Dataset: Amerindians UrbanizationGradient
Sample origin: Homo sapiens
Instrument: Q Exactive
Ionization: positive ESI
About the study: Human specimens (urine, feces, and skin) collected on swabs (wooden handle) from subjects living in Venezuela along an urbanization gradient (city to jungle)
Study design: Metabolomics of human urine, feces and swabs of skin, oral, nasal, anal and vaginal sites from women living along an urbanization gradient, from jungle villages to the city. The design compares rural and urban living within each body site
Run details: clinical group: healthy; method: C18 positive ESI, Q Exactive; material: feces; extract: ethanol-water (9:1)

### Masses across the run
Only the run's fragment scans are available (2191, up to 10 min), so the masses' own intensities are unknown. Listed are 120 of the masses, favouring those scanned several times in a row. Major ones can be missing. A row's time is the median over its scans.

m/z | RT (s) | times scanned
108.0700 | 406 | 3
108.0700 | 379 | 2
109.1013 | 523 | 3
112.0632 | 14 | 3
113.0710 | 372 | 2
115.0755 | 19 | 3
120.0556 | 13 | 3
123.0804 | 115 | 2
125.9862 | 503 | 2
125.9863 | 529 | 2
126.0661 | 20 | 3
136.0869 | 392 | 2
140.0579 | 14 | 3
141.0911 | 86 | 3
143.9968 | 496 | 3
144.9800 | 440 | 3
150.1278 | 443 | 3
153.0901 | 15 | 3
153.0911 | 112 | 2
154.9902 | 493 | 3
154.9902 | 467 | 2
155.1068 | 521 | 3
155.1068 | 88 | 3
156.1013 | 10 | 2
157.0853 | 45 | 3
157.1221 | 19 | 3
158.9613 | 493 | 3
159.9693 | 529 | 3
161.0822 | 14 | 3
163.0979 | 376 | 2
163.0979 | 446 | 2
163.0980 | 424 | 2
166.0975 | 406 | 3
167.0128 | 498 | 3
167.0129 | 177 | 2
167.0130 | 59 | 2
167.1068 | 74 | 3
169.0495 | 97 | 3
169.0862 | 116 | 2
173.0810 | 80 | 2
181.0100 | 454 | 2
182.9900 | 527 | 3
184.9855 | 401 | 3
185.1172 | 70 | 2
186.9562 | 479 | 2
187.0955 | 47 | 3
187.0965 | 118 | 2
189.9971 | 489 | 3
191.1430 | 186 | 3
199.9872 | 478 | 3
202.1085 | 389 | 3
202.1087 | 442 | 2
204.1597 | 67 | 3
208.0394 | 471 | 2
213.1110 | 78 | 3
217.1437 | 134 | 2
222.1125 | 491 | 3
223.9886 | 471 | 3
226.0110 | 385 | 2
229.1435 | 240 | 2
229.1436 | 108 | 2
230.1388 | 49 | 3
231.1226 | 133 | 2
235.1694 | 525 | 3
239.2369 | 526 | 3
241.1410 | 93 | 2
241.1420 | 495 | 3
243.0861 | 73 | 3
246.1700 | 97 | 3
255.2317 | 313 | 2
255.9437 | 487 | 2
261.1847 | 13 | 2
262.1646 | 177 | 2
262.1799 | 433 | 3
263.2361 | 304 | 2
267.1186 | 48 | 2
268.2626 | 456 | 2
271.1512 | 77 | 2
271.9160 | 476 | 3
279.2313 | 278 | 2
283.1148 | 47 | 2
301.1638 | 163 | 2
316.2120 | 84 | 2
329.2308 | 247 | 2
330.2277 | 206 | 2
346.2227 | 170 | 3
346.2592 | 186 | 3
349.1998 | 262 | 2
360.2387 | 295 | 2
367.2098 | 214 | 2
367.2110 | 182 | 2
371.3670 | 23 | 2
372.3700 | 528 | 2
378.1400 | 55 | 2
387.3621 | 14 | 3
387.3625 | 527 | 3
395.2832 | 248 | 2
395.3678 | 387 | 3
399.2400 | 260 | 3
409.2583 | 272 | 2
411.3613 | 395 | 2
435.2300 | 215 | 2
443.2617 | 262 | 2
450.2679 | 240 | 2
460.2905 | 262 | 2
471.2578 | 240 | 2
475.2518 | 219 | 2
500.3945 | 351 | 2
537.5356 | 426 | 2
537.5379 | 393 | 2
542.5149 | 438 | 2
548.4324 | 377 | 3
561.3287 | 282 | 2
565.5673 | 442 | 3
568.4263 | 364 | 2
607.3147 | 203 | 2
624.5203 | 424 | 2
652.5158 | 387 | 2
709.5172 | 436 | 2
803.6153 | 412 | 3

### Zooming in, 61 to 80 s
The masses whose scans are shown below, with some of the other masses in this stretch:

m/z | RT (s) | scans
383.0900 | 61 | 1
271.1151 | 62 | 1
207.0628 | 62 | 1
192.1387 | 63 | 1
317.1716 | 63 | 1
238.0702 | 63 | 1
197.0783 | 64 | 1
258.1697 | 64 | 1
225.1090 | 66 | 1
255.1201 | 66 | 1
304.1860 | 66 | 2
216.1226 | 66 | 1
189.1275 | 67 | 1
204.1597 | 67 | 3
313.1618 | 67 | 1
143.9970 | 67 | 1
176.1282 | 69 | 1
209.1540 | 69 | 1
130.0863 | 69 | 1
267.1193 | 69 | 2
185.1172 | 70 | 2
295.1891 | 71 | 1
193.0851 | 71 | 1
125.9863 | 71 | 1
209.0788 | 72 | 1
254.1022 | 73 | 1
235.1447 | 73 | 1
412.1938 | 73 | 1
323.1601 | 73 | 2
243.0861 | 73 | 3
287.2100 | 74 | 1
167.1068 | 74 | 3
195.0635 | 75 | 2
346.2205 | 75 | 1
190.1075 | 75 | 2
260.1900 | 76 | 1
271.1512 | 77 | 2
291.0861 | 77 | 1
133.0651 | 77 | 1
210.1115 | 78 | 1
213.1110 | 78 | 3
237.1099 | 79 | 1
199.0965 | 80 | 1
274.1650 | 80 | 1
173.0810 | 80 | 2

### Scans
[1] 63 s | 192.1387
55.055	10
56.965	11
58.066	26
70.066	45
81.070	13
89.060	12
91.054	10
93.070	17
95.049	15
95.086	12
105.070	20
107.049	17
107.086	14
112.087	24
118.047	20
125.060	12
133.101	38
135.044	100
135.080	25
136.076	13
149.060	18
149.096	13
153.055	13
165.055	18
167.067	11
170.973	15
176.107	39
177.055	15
Tentative composition C12H18NO+.
Assigned peaks:
  55.055 C4H7+
  58.066 C3H8N+
  70.066 C4H8N+
  81.070 C6H9+
  91.054 C7H7+
  93.070 C7H9+ loss of C5H9NO
  95.049 C6H7O+ loss of C6H11N
  95.086 C7H11+ loss of C5H7NO
  105.070 C8H9+ loss of C4H9NO
  107.049 C7H7O+ loss of C5H11N
  107.086 C8H11+ loss of C4H7NO
  135.080 C9H11O+ loss of C3H7N
  136.076 C8H10NO+ loss of C4H8
  149.096 C10H13O+ loss of C2H5N
  176.107 C11H14NO+ loss of CH4

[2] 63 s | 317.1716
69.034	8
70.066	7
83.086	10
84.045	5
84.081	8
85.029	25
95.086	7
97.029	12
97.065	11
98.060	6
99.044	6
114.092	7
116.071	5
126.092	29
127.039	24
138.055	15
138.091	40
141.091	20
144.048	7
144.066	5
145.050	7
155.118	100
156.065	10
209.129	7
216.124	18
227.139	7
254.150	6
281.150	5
Likely formula C14H24N2O6 ([M+H]+, ion C14H25N2O6+).
Assigned peaks:
  69.034 C4H5O+
  70.066 C4H8N+
  83.086 C6H11+
  84.045 C4H6NO+
  84.081 C5H10N+
  85.029 C4H5O2+
  95.086 C7H11+
  97.029 C5H5O2+
  97.065 C6H9O+
  98.060 C5H8NO+
  99.044 C5H7O2+
  114.092 C6H12NO+
  116.071 C5H10NO2+
  126.092 C7H12NO+
  127.039 C6H7O3+
  138.055 C7H8NO2+
  138.091 C8H12NO+
  141.091 C8H13O2+
  144.066 C6H10NO3+
  145.050 C6H9O4+
  155.118 C8H15N2O+
  156.065 C7H10NO3+
  209.129 C11H17N2O2+
  216.124 C10H18NO4+
  227.139 C11H19N2O3+ loss of C3H6O3
  281.150 C14H21N2O4+ loss of 2 H2O

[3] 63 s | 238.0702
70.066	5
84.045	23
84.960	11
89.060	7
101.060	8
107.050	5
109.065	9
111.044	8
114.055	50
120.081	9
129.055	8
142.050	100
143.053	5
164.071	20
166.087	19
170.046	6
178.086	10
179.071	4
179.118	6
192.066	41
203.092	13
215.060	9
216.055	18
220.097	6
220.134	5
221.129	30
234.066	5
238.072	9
[M+H]+ of C11H11NO5; best candidate, uncertain: O=C(CN1C(=O)CCC1C(=O)O)c1ccco1.
Assigned peaks:
  70.066 C4H8N+
  84.045 C4H6NO+
  101.060 C5H9O2+
  107.050 C7H7O+
  109.065 C7H9O+
  111.044 C6H7O2+
  114.055 C5H8NO2+
  120.081 C8H10N+
  129.055 C6H9O3+
  142.050 C6H8NO3+ loss of C5H4O2
  164.071 C9H10NO2+ loss of C2H2O3
  166.087 C9H12NO2+ loss of C2O3
  170.046 C7H8NO4+ loss of C4H4O
  179.071 C10H11O3+ loss of CHNO2
  192.066 C10H10NO3+ loss of CH2O2
  238.072 precursor
Candidates for C11H11NO5 [M+H]+, with the chance of each:
  O=C(CN1C(=O)CCC1C(=O)O)c1ccco1 (54%)
  not listed (46%)

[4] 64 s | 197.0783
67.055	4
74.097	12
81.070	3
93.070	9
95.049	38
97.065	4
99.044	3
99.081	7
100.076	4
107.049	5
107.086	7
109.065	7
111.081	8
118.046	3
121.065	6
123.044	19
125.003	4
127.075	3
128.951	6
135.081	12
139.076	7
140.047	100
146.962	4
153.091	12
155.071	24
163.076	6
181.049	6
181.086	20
Tentative composition C10H13O4+.
Assigned peaks:
  93.070 C7H9+
  95.049 C6H7O+
  99.081 C6H11O+ loss of C4H2O3
  107.049 C7H7O+ loss of C3H6O3
  107.086 C8H11+ loss of C2H2O4
  109.065 C7H9O+ loss of C3H4O3
  111.081 C7H11O+ loss of C3H2O3
  121.065 C8H9O+ loss of C2H4O3
  123.044 C7H7O2+ loss of C3H6O2
  135.081 C9H11O+ loss of CH2O3
  139.076 C8H11O2+ loss of C2H2O2
  140.047 C7H8O3+•
  153.091 C9H13O2+ loss of CO2
  155.071 C8H11O3+ loss of C2H2O
  181.049 C9H9O4+ loss of CH4

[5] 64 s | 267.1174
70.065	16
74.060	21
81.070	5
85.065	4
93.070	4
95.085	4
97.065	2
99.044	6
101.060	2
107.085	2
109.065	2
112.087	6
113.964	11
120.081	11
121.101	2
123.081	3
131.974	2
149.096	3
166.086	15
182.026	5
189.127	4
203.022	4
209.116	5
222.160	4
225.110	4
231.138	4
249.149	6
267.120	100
Fragments with one fitting formula: 120.081 C8H10N+, 112.087 C5H10N3+, 107.085 C8H11+, 95.085 C7H11+, 93.070 C7H9+, 81.070 C6H9+, 74.060 C3H8NO+, 70.065 C4H8N+. Formula: undetermined. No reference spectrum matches.

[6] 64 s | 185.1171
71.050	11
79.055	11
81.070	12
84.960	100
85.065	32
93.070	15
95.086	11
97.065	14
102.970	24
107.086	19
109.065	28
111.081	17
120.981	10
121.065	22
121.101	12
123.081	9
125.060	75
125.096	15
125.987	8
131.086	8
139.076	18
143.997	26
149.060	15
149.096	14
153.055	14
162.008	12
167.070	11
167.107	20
Likely formula C10H16O3 ([M+H]+, ion C10H17O3+).
Assigned peaks:
  71.050 C4H7O+
  79.055 C6H7+
  81.070 C6H9+
  85.065 C5H9O+
  93.070 C7H9+ loss of C3H8O3
  95.086 C7H11+ loss of C3H6O3
  97.065 C6H9O+ loss of C4H8O2
  107.086 C8H11+ loss of C2H6O3
  109.065 C7H9O+ loss of C3H8O2
  111.081 C7H11O+ loss of C3H6O2
  121.065 C8H9O+
  125.060 C7H9O2+ loss of C3H8O
  131.086 C10H11+ loss of 3 H2O
  139.076 C8H11O2+ loss of C2H6O
  149.096 C10H13O+ loss of 2 H2O
  167.107 C10H15O2+ loss of H2O

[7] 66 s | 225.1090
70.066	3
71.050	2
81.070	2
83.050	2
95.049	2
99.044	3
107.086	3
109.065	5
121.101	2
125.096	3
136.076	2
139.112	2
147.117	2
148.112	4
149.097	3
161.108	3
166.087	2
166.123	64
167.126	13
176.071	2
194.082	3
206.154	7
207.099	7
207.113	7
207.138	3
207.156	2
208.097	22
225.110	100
Tentative composition C10H18NaO4+.

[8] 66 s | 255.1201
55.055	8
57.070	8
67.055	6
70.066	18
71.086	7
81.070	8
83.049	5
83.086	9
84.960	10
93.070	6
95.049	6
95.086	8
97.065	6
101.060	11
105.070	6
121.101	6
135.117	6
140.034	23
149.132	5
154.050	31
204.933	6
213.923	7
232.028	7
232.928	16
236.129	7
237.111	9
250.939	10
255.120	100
Mass differences fit H2O to 237.111. Fragments with one fitting formula: 105.070 C8H9+, 95.086 C7H11+, 93.070 C7H9+, 83.086 C6H11+, 81.070 C6H9+, 71.086 C5H11+, 70.066 C4H8N+, 67.055 C5H7+, 57.070 C4H9+, 55.055 C4H7+. Formula: undetermined. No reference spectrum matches.

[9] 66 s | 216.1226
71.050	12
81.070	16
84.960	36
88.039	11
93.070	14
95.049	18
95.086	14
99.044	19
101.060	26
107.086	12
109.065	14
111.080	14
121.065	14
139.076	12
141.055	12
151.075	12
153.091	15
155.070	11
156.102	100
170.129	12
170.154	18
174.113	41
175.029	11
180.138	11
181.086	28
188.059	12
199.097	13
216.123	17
Tentative composition C10H18NO4+.
Assigned peaks:
  71.050 C4H7O+
  81.070 C6H9+
  88.039 C3H6NO2+
  93.070 C7H9+
  95.049 C6H7O+
  95.086 C7H11+
  99.044 C5H7O2+
  101.060 C5H9O2+
  107.086 C8H11+
  109.065 C7H9O+
  111.080 C7H11O+
  121.065 C8H9O+
  139.076 C8H11O2+ loss of C2H7NO2
  141.055 C7H9O3+ loss of C3H9NO
  151.075 C9H11O2+
  153.091 C9H13O2+ loss of CH5NO2
  155.070 C8H11O3+ loss of C2H7NO
  156.102 C8H14NO2+ loss of C2H4O2
  174.113 C8H16NO3+ loss of C2H2O
  181.086 C10H13O3+ loss of H2O + NH3
  199.097 C10H15O4+ loss of NH3
  216.123 precursor

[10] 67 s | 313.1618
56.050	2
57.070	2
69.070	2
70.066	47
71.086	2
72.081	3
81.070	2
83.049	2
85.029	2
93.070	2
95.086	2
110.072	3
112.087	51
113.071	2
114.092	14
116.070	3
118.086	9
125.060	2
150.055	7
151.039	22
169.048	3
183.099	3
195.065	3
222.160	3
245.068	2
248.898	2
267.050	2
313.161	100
Fragments with one fitting formula: 118.086 C5H12NO2+, 116.070 C5H10NO2+, 114.092 C6H12NO+, 72.081 C4H10N+, 70.066 C4H8N+. Formula: undetermined. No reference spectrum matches.

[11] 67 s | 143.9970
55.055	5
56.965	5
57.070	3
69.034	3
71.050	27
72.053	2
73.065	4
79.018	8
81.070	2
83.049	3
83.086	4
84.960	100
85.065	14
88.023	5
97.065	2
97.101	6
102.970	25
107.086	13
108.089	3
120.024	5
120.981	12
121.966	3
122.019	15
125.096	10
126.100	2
Probably not a sample metabolite as such: calcium adduct ion, CaC3H6NO3+.

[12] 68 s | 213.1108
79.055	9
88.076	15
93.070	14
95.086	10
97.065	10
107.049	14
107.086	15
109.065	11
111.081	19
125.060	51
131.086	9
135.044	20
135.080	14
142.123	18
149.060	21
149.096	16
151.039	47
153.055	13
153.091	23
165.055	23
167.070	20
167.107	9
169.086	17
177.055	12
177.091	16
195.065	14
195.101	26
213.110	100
Mass differences fit H2O to 195.101, 2 H2O to 177.091. Fragments with one fitting formula: 107.086 C8H11+, 95.086 C7H11+, 93.070 C7H9+, 88.076 C4H10NO+, 79.055 C6H7+. Formula: undetermined. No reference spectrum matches.

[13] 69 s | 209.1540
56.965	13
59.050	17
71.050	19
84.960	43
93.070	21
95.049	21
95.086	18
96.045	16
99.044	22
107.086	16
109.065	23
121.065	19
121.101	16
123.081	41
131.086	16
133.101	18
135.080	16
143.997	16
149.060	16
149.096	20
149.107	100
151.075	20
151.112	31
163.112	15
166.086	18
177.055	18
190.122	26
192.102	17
Mass differences fit C2H6O to 163.112. Fragments with one fitting formula: 151.112 C10H15O+, 149.107 C9H13N2+, 107.086 C8H11+, 95.086 C7H11+, 93.070 C7H9+, 71.050 C4H7O+, 59.050 C3H7O+. Formula: undetermined. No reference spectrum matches.

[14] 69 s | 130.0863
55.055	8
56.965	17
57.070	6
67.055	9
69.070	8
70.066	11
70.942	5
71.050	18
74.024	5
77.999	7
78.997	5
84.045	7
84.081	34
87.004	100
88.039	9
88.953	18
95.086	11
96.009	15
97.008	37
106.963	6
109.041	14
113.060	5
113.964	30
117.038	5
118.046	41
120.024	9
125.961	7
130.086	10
Likely formula C6H11NO2 ([M+H]+, ion C6H12NO2+). Some main peaks are unassigned, so the spectrum may be mixed.

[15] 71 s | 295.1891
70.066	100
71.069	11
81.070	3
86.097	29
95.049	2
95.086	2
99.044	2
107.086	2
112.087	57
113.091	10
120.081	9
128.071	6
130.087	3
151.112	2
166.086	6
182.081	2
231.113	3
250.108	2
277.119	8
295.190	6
Fragments with one fitting formula: 120.081 C8H10N+, 86.097 C5H12N+, 70.066 C4H8N+. Formula: undetermined. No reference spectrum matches.

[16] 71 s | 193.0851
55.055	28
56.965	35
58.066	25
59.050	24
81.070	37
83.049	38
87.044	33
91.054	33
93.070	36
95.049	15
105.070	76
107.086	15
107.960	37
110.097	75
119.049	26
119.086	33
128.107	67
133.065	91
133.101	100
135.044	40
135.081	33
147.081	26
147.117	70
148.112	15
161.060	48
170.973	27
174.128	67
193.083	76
Tentative composition C11H13O3+. This scan alone may not settle the call.
Assigned peaks:
  55.055 C4H7+
  59.050 C3H7O+
  81.070 C6H9+
  83.049 C5H7O+
  87.044 C4H7O2+
  91.054 C7H7+
  93.070 C7H9+
  95.049 C6H7O+ loss of C5H6O2
  105.070 C8H9+ loss of C3H4O3
  107.086 C8H11+ loss of C3H2O3
  119.049 C8H7O+ loss of C3H6O2
  119.086 C9H11+ loss of C2H2O3
  133.065 C9H9O+ loss of C2H4O2
  135.044 C8H7O2+ loss of C3H6O
  135.081 C9H11O+ loss of C2H2O2
  147.081 C10H11O+ loss of CH2O2
  161.060 C10H9O2+ loss of CH4O

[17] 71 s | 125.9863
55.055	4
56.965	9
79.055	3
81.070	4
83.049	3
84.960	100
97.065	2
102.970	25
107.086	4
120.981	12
Probably not a sample metabolite as such: calcium adduct ion, CaC3H4NO2+.

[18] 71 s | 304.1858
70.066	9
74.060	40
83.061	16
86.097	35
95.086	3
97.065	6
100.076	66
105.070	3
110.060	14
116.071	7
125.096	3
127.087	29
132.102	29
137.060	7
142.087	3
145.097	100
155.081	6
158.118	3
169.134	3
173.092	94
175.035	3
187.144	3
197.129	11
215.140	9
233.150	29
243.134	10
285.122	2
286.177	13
Likely formula C13H25N3O5 ([M+H]+, ion C13H26N3O5+). Likely class: Polypeptides.
Assigned peaks:
  70.066 C4H8N+
  74.060 C3H8NO+
  83.061 C4H7N2+
  86.097 C5H12N+
  97.065 C6H9O+
  100.076 C5H10NO+
  110.060 C6H8NO+
  116.071 C5H10NO2+
  127.087 C6H11N2O+
  132.102 C6H14NO2+
  137.060 C8H9O2+
  145.097 C6H13N2O2+
  155.081 C7H11N2O2+
  173.092 C7H13N2O3+
  197.129 C10H17N2O2+
  215.140 C10H19N2O3+ loss of C3H7NO2
  233.150 C10H21N2O4+ loss of C3H5NO
  243.134 C11H19N2O4+ loss of C2H7NO
  286.177 C13H24N3O4+ loss of H2O
Candidates for C13H25N3O5 [M+H]+, with the chance of each:
  Ala-Thr-Leu, CC(C)CC(NC(=O)C(NC(=O)C(C)N)C(C)O)C(=O)O (11%)
  Thr-Ala-Leu, CC(C)CC(NC(=O)C(C)NC(=O)C(N)C(C)O)C(=O)O (6%)
  Ala-Thr-Ile, CCC(C)C(NC(=O)C(NC(=O)C(C)N)C(C)O)C(=O)O (4%)
  not listed (79%)

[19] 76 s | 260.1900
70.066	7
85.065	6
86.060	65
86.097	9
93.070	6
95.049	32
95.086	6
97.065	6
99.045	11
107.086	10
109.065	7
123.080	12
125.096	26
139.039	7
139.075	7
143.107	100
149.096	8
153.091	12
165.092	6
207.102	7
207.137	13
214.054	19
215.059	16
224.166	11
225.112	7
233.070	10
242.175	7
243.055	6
Fragments with one fitting formula: 95.086 C7H11+, 86.097 C5H12N+, 70.066 C4H8N+. Formula: undetermined. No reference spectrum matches.

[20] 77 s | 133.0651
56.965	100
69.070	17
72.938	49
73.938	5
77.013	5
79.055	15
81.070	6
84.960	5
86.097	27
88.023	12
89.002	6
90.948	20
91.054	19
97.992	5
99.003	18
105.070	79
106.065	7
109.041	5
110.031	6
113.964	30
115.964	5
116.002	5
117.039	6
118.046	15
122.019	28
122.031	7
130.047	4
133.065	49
Mass differences fit CO to 105.070, C2H2O to 91.054. Fragments with one fitting formula: 105.070 C8H9+, 91.054 C7H7+, 86.097 C5H12N+, 79.055 C6H7+, 69.070 C5H9+. Formula: undetermined. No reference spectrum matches.

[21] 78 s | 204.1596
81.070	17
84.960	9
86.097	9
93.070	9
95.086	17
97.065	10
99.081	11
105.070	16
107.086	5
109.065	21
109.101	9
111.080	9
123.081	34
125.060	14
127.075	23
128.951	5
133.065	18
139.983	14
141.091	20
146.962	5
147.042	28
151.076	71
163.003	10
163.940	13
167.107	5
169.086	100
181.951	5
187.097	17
Likely formula C10H18O3 ([M+NH4]+, ion C10H22NO3+). Some main peaks are unassigned, so the spectrum may be mixed.

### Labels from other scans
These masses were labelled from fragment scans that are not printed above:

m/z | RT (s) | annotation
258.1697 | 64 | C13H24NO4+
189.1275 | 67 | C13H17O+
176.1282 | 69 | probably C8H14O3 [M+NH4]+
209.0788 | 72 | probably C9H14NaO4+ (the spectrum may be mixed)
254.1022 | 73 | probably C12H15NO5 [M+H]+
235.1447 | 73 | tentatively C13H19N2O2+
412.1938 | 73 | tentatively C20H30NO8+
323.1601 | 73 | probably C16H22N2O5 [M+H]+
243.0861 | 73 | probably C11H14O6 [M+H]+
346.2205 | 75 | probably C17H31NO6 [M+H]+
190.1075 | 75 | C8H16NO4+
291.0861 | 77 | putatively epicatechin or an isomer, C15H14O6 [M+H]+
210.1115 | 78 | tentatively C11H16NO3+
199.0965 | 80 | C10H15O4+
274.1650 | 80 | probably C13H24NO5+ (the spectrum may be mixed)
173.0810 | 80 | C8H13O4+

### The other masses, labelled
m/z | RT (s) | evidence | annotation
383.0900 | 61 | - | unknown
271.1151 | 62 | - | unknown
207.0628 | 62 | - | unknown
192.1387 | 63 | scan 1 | tentatively C12H18NO+
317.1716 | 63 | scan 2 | probably C14H24N2O6 [M+H]+
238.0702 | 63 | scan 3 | tentatively O=C(CN1C(=O)CCC1C(=O)O)c1ccco1, C11H11NO5 [M+H]+
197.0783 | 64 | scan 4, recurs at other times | tentatively C10H13O4+ (perhaps background, or a peak's tail)
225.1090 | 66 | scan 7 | tentatively C10H18NaO4+
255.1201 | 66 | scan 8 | unknown
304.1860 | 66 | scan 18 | probably C13H25N3O5 [M+H]+
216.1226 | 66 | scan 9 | tentatively C10H18NO4+
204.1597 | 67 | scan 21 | probably C10H18O3 [M+NH4]+ (the spectrum may be mixed)
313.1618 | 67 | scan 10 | unknown
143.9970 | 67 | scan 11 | probably a calcium adduct ion
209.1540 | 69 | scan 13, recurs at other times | unknown (perhaps background, or a peak's tail)
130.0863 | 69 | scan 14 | probably C6H11NO2 [M+H]+ (the spectrum may be mixed)
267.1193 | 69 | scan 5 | unknown
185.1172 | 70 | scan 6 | probably C10H16O3 [M+H]+
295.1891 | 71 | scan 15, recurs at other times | unknown (perhaps background, or a peak's tail)
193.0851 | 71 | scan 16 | tentatively C11H13O3+
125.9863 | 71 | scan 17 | probably a calcium adduct ion
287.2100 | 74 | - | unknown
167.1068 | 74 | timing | probably [M+H-H2O]+ of the molecule that gives 185.1172 (C10H16O3)
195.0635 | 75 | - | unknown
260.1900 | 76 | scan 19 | unknown
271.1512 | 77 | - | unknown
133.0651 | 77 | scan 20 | unknown
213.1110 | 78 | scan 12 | unknown
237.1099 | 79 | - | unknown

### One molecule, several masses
- At 70 s, 2 masses probably come from one molecule, C10H16O3: 185.1172 [M+H]+ and 167.1068 [M+H-H2O]+.